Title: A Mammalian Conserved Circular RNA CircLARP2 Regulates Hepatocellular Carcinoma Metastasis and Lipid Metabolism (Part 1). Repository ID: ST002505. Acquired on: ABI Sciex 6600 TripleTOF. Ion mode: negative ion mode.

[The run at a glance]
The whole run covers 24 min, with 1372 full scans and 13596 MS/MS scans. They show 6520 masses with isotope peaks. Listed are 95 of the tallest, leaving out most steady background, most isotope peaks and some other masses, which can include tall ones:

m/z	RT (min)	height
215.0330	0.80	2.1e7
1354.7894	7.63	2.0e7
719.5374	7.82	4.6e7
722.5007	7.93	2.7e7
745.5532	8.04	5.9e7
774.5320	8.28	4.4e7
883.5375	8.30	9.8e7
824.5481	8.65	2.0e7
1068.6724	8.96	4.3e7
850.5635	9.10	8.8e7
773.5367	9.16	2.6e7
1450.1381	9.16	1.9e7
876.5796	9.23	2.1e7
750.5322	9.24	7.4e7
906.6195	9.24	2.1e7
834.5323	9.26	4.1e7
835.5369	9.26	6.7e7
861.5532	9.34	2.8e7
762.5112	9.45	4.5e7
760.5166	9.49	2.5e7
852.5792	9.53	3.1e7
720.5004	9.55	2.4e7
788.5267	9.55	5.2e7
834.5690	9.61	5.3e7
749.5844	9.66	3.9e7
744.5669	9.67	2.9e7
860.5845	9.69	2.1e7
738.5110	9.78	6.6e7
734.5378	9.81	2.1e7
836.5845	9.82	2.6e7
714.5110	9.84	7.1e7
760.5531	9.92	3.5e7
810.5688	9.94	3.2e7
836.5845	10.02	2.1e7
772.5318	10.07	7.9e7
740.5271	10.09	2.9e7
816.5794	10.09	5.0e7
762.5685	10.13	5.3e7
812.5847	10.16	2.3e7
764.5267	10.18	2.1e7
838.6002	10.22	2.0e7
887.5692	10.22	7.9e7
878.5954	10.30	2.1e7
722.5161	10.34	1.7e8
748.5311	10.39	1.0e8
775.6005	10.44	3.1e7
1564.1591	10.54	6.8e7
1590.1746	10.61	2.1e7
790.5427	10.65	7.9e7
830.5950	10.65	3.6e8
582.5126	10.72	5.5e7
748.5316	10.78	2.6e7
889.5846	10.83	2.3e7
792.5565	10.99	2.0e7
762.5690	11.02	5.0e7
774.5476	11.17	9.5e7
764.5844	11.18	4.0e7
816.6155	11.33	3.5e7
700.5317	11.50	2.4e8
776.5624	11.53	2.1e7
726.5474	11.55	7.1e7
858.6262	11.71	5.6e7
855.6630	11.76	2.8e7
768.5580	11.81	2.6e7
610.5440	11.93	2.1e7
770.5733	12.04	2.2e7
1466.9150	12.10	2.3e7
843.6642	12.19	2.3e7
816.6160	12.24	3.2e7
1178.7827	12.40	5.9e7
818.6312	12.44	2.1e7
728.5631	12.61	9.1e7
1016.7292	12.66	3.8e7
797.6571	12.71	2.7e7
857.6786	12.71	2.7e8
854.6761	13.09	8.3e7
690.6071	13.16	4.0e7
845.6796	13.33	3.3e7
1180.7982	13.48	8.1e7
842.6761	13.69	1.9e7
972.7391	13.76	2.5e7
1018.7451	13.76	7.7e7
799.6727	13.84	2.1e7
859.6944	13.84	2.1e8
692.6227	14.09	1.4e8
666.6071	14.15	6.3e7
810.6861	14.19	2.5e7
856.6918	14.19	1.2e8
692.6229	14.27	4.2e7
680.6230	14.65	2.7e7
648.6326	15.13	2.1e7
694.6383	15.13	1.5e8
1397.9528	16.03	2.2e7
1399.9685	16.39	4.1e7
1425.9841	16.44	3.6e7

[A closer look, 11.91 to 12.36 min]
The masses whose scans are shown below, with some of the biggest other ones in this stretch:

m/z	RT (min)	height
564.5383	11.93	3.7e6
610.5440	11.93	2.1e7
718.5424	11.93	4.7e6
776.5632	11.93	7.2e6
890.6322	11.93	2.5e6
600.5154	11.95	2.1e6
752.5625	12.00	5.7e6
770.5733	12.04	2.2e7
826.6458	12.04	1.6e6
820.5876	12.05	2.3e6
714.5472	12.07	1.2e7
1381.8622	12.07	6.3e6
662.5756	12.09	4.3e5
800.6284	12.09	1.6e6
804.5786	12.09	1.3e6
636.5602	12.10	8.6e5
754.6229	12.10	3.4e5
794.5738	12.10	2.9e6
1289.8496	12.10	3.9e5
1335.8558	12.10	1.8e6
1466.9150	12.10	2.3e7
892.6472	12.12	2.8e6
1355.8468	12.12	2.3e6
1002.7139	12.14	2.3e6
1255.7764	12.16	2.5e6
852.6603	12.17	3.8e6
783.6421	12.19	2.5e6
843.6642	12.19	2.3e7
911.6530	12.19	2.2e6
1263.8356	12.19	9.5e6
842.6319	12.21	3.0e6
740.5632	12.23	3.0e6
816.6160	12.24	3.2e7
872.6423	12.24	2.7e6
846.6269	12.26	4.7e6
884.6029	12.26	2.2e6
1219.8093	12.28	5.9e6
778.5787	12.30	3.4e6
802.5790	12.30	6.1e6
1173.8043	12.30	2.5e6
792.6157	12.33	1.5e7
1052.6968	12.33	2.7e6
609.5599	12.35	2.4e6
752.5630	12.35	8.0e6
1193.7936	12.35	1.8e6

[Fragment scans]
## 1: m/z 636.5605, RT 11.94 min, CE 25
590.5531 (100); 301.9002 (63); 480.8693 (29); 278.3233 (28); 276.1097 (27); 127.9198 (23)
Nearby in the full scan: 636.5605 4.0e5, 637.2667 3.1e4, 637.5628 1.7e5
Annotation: Best ion formula, uncertain: C39H74NO5-. Some main peaks are unassigned, so the spectrum may be mixed.

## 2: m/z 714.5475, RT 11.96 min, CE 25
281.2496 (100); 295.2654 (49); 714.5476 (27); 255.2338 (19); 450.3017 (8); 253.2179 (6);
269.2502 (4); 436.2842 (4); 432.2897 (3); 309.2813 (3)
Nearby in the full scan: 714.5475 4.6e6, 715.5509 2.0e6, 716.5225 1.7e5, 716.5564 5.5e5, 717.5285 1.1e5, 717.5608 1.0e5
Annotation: Composition C40H77NO7P-; not identified further. Likely class: Glycerophospholipids.
Peaks:
m/z 714.5476 C40H77NO7P- precursor
m/z 450.3017 C22H45NO6P-
m/z 295.2654 C19H35O2-
m/z 281.2496 C18H33O2-
m/z 255.2338 C16H31O2-
m/z 253.2179 C16H29O2-

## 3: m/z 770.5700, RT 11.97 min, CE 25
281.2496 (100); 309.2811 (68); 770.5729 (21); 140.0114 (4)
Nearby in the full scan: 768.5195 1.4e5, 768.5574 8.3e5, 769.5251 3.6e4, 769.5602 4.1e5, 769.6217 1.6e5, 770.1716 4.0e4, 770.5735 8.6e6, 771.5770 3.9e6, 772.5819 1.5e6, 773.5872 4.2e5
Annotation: Ion C43H81NO8P-, likely [M-H]- of C43H82NO8P; structure open.
Peaks:
m/z 770.5729 C43H81NO8P- precursor
m/z 309.2811 C20H37O2-
m/z 281.2496 C18H33O2-

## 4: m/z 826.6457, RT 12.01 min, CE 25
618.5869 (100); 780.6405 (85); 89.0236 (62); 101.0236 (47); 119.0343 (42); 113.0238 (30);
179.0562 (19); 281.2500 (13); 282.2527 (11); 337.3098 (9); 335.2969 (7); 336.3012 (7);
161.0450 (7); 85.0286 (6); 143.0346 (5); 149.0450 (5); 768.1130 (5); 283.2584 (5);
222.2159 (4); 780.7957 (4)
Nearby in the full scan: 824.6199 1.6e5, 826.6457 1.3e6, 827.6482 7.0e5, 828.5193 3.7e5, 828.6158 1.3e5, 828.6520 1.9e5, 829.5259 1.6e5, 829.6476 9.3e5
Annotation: Composition C47H88NO10-; not identified further.
Peaks:
m/z 780.6405 C46H86NO8- loss of CH2O2
m/z 618.5869 C40H76NO3-
m/z 335.2969 C22H39O2-
m/z 281.2500 C18H33O2-
m/z 179.0562 C6H11O6-
m/z 143.0346 C6H7O4-
m/z 113.0238 C5H5O3-

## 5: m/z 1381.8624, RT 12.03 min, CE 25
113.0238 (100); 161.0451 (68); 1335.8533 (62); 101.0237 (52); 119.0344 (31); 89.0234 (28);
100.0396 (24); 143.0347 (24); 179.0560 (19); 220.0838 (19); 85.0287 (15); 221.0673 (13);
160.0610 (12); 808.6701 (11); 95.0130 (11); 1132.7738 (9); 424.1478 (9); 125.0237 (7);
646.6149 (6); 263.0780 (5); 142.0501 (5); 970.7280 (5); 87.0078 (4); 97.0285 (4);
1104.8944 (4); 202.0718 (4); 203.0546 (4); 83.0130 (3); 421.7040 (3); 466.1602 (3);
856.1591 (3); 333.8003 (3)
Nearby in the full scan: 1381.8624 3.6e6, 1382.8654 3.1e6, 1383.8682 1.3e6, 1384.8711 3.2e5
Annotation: Composition C69H125N2O25-; not identified further.

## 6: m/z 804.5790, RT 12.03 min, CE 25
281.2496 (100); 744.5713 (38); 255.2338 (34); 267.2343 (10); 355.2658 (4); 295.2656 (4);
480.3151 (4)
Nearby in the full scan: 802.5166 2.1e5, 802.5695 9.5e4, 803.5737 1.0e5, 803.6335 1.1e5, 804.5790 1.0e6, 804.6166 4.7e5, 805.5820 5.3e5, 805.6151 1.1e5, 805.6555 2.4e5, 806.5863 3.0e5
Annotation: Lipid PC 34:1 (C42H82NO8P, [M+HCOO]-); chains and positions are not fixed.
Peaks:
m/z 281.2496 C18H33O2-
m/z 267.2343 C17H31O2-
m/z 255.2338 C16H31O2-

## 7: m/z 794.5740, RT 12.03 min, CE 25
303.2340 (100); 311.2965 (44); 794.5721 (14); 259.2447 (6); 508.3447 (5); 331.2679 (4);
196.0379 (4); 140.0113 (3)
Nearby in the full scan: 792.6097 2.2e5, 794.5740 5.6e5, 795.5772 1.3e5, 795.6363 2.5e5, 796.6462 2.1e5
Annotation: [M-H]- of PE 20:0_20:4, C45H82NO8P (rule-based lipid annotation).
Peaks:
m/z 794.5721 C45H81NO8P- precursor
m/z 311.2965 C20H39O2-
m/z 303.2340 C20H31O2-
m/z 259.2447 C19H31-

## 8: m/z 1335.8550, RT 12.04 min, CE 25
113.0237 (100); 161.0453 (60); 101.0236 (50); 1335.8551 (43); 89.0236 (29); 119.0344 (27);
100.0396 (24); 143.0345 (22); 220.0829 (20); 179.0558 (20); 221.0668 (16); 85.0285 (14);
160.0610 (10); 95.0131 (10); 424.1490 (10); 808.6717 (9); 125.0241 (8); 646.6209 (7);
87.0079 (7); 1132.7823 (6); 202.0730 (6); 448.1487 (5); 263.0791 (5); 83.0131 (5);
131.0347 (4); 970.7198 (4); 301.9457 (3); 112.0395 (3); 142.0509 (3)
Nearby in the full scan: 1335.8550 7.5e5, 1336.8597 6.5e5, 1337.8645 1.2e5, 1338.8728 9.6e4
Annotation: Comes out with scan 5, which has this ion among its fragments, so it may be a piece broken off in the ion source. Going by this scan only: Best ion formula, uncertain: C68H123N2O23-.

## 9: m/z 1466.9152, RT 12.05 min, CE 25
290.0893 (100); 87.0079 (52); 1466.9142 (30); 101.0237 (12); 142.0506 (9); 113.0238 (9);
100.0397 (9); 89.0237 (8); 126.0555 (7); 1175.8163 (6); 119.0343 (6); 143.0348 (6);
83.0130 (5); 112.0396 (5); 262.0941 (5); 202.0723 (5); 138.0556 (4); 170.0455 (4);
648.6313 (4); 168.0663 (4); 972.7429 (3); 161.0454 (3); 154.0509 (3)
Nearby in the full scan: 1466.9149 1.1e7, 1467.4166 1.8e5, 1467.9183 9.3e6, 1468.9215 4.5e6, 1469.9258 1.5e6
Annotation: Tentatively GM2 d20:1/22:0, CCCCCCCCCCCCCCCC=CC(O)C(COC1OC(CO)C(OC2OC(CO)C(OC3OC(CO)C(O)C(O)C3NC(C)=O)C(OC3(C(=O)O)CC(O)C(NC(C)=O)C(C(O)C(O)CO)O3)C2O)C(O)C1O)NC(=O)CCCCCCCCCCCCCCCCCCCCC or a related isomer (C73H133N3O26, [M-H]-). Likely class: Sphingolipids.
Peaks:
m/z 1466.9142 C73H132N3O26- precursor
m/z 290.0893 C11H16NO8-
m/z 262.0941 C10H16NO7-
m/z 202.0723 C8H12NO5-
m/z 170.0455 C7H8NO4-
m/z 143.0348 C6H7O4-
m/z 142.0506 C6H8NO3-
m/z 138.0556 C7H8NO2-
m/z 126.0555 C6H8NO2-

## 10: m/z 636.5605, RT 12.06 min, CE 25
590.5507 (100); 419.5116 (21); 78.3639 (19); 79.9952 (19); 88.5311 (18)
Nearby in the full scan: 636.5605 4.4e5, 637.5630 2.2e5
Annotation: Composition C39H74NO5-; not identified further. This scan alone may not settle the call.

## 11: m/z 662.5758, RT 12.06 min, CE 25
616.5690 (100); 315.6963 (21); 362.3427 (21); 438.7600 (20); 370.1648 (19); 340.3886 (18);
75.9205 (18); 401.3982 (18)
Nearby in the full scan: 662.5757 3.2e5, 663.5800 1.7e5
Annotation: Best ion formula, uncertain: C41H76NO5-.

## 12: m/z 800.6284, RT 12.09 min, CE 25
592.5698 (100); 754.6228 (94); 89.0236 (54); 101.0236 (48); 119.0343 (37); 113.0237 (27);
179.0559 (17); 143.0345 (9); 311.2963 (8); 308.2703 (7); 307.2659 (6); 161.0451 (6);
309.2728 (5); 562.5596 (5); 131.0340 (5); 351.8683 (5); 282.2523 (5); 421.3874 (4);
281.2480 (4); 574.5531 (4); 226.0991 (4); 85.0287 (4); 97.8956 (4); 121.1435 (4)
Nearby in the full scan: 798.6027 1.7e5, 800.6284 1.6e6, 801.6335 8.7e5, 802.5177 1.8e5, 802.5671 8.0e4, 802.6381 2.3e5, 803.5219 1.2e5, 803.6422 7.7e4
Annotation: Composition C45H86NO10-; not identified further.
Peaks:
m/z 754.6228 C44H84NO8- loss of CH2O2
m/z 592.5698 C38H74NO3-
m/z 562.5596 C37H72NO2-
m/z 311.2963 C20H39O2-
m/z 307.2659 C20H35O2-
m/z 179.0559 C6H11O6-
m/z 161.0451 C6H9O5-
m/z 143.0345 C6H7O4-

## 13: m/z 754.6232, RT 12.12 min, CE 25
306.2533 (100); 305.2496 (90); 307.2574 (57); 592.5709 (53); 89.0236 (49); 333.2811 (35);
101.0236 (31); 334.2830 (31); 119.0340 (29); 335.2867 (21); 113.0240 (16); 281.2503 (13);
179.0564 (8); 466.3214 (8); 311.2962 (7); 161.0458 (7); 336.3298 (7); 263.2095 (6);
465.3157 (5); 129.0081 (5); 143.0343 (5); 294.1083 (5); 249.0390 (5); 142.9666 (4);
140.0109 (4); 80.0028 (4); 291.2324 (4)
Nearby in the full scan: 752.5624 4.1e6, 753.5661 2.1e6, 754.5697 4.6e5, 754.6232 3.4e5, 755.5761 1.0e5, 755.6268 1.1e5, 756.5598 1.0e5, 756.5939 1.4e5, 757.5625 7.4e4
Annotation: Comes out with scan 12, which has this ion among its fragments, so it may be a piece broken off in the ion source. Without that clue: Composition C44H84NO8-; not identified further. The spectrum may be mixed.

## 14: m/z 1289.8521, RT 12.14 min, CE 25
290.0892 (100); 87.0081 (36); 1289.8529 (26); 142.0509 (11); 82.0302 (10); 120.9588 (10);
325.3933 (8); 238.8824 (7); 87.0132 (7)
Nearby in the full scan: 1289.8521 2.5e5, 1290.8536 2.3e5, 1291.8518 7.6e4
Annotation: Tentatively GM3 d18:1/26:1, CCCCCCCCC=CCCCCCCCCCCCCCCCC(=O)NC(COC1OC(CO)C(OC2OC(CO)C(O)C(OC3(C(=O)O)CC(O)C(NC(C)=O)C(C(O)C(O)CO)O3)C2O)C(O)C1O)C(O)C=CCCCCCCCCCCCCC or a related isomer (C67H122N2O21, [M-H]-).
Ranked candidates for C67H122N2O21 [M-H]-:
GM3 d18:1/26:1, CCCCCCCCC=CCCCCCCCCCCCCCCCC(=O)NC(COC1OC(CO)C(OC2OC(CO)C(O)C(OC3(C(=O)O)CC(O)C(NC(C)=O)C(C(O)C(O)CO)O3)C2O)C(O)C1O)C(O)C=CCCCCCCCCCCCCC, p=0.39
GM3 d20:1/24:1, CCCCCCCCC=CCCCCCCCCCCCCCC(=O)NC(COC1OC(CO)C(OC2OC(CO)C(O)C(OC3(C(=O)O)CC(O)C(NC(C)=O)C(C(O)C(O)CO)O3)C2O)C(O)C1O)C(O)C=CCCCCCCCCCCCCCCC, p=0.12
not listed, p=0.49
Peaks:
m/z 1289.8529 C67H121N2O21- precursor
m/z 290.0892 C11H16NO8-
m/z 142.0509 C6H8NO3-
m/z 87.0081 C3H3O3-
m/z 82.0302 C4H4NO-

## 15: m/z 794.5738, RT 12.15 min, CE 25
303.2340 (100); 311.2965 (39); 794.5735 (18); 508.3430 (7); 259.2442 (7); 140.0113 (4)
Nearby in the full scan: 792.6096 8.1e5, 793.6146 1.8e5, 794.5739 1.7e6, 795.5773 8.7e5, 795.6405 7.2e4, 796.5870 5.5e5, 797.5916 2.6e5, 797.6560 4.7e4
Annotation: Lipid: PE 20:0_20:4 (C45H82NO8P, [M-H]-). Double-bond positions are not determined.
Peaks:
m/z 794.5735 C45H81NO8P- precursor
m/z 508.3430 C25H51NO7P-
m/z 311.2965 C20H39O2-
m/z 303.2340 C20H31O2-
m/z 259.2442 C19H31-

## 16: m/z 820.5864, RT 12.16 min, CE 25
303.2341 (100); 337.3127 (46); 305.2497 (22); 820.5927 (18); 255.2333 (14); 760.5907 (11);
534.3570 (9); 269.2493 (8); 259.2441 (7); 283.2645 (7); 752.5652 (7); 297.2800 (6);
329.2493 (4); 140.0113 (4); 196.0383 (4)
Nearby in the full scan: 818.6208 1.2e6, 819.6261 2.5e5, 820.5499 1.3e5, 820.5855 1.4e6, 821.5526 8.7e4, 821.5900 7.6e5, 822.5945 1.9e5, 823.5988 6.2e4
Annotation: The fragments point to phosphatidylethanolamine: PE 20:4_22:1, C47H84NO8P, [M-H]-.
Peaks:
m/z 820.5927 C47H83NO8P- precursor
m/z 534.3570 C27H53NO7P-
m/z 337.3127 C22H41O2-
m/z 329.2493 C22H33O2-
m/z 305.2497 C20H33O2-
m/z 303.2341 C20H31O2-
m/z 297.2800 C19H37O2-
m/z 283.2645 C18H35O2-
m/z 269.2493 C17H33O2-
m/z 259.2441 C19H31-
m/z 255.2333 C16H31O2-

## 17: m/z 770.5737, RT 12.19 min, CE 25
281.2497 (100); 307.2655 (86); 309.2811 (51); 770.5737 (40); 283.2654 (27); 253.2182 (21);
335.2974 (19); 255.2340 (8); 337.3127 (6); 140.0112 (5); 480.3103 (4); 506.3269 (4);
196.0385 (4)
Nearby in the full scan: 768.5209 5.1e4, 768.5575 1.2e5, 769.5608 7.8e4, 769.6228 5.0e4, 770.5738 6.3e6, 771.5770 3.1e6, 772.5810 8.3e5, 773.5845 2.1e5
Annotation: PE 38:2, C43H82NO8P, [M-H]-; phosphatidylethanolamine by its class-specific fragments.
Peaks:
m/z 770.5737 C43H81NO8P- precursor
m/z 506.3269 C25H49NO7P-
m/z 480.3103 C23H47NO7P-
m/z 337.3127 C22H41O2-
m/z 335.2974 C22H39O2-
m/z 309.2811 C20H37O2-
m/z 307.2655 C20H35O2-
m/z 283.2654 C18H35O2-
m/z 281.2497 C18H33O2-
m/z 255.2340 C16H31O2-
m/z 253.2182 C16H29O2-

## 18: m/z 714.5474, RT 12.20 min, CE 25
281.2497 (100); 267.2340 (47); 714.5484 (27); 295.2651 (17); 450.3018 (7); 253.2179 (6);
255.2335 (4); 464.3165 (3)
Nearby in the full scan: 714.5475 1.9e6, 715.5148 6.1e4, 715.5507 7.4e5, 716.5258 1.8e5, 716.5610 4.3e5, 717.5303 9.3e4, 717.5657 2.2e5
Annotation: Ion C40H77NO7P-, likely [M-H]- of C40H78NO7P; structure open. Likely class: Glycerophospholipids.
Peaks:
m/z 714.5484 C40H77NO7P- precursor
m/z 450.3018 C22H45NO6P-
m/z 295.2651 C19H35O2-
m/z 281.2497 C18H33O2-
m/z 267.2340 C17H31O2-
m/z 253.2179 C16H29O2-

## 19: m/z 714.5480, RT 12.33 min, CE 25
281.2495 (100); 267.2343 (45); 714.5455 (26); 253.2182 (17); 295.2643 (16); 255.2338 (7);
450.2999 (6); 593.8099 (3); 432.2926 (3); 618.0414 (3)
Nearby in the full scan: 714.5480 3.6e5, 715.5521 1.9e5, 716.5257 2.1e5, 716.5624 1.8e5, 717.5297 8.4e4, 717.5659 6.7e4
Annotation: Ion C40H77NO7P-, likely [M-H]- of C40H78NO7P; structure open.
Peaks:
m/z 714.5455 C40H77NO7P- precursor
m/z 450.2999 C22H45NO6P-
m/z 295.2643 C19H35O2-
m/z 281.2495 C18H33O2-
m/z 267.2343 C17H31O2-
m/z 255.2338 C16H31O2-
m/z 253.2182 C16H29O2-

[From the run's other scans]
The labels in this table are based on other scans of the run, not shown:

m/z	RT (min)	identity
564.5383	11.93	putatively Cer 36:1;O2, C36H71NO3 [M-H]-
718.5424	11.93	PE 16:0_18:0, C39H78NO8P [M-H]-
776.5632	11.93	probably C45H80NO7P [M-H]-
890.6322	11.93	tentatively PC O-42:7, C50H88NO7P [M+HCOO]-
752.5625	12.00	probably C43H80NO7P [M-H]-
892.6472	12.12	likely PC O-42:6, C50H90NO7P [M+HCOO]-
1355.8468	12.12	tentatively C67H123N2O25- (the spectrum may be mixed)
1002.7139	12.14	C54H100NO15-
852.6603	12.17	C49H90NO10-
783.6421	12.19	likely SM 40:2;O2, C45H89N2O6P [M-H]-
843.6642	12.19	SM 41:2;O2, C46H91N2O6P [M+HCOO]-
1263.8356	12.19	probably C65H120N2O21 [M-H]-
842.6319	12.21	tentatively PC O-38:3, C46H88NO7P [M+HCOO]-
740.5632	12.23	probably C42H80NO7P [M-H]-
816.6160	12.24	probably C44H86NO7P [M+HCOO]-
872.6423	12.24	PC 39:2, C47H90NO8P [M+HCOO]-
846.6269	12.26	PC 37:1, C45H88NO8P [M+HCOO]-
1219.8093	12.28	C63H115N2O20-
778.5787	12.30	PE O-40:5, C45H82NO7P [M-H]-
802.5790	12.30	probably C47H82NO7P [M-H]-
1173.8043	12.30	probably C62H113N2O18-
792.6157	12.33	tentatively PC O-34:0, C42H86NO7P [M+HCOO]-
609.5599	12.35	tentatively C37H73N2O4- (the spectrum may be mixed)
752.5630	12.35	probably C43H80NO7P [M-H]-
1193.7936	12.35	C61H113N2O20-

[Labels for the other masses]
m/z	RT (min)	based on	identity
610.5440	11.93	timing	probably [M+HCOO]- of the molecule that gives 564.5383 (putatively Cer 36:1;O2)
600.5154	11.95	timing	probably [M+Cl]- of the molecule that gives 564.5383 (putatively Cer 36:1;O2)
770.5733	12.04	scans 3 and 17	PE 38:2, C43H82NO8P [M-H]-
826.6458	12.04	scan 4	C47H88NO10-
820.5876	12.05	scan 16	PE 20:4_22:1, C47H84NO8P [M-H]-
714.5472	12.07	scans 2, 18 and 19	probably C40H78NO7P [M-H]-
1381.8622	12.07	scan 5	probably C69H125N2O25-
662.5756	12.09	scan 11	tentatively C41H76NO5-
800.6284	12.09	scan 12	C45H86NO10-
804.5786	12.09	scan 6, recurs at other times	PC 34:1, C42H82NO8P [M+HCOO]- (perhaps background, or a peak's tail)
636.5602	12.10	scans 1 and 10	tentatively C39H74NO5- (the spectrum may be mixed)
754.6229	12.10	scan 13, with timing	C44H84NO8-, probably an in-source fragment of the molecule that gives 800.6284 (C45H86NO10-)
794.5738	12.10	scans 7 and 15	PE 20:0_20:4, C45H82NO8P [M-H]-
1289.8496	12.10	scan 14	tentatively GM3 d18:1/26:1 or an isomer, C67H122N2O21 [M-H]-
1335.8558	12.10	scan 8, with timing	probably [M+HCOO]- of the molecule that gives 1289.8496 (tentatively GM3 d18:1/26:1 or an isomer)
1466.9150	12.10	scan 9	tentatively GM2 d20:1/22:0 or an isomer, C73H133N3O26 [M-H]-
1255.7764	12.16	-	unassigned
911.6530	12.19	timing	probably [M+HCOO+HCOONa]- of the molecule that gives 843.6642 (SM 41:2;O2)
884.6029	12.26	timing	probably [M+HCOO+HCOONa]- of the molecule that gives 816.6160 (C44H86NO7P)
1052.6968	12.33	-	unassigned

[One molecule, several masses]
- At 11.93 min, 3 masses probably come from one molecule, putatively Cer 36:1;O2 (C36H71NO3): 564.5383 [M-H]-, 610.5440 [M+HCOO]- and 600.5154 [M+Cl]-.
- At 12.10 min, 2 masses probably come from one molecule, tentatively GM3 d18:1/26:1 or an isomer (C67H122N2O21): 1289.8496 [M-H]- and 1335.8558 [M+HCOO]-.
- At 12.19 min, 2 masses probably come from one molecule, SM 41:2;O2 (C46H91N2O6P): 843.6642 [M+HCOO]- and 911.6530 [M+HCOO+HCOONa]-.
- At 12.24 min, 2 masses probably come from one molecule, C44H86NO7P: 816.6160 [M+HCOO]- and 884.6029 [M+HCOO+HCOONa]-.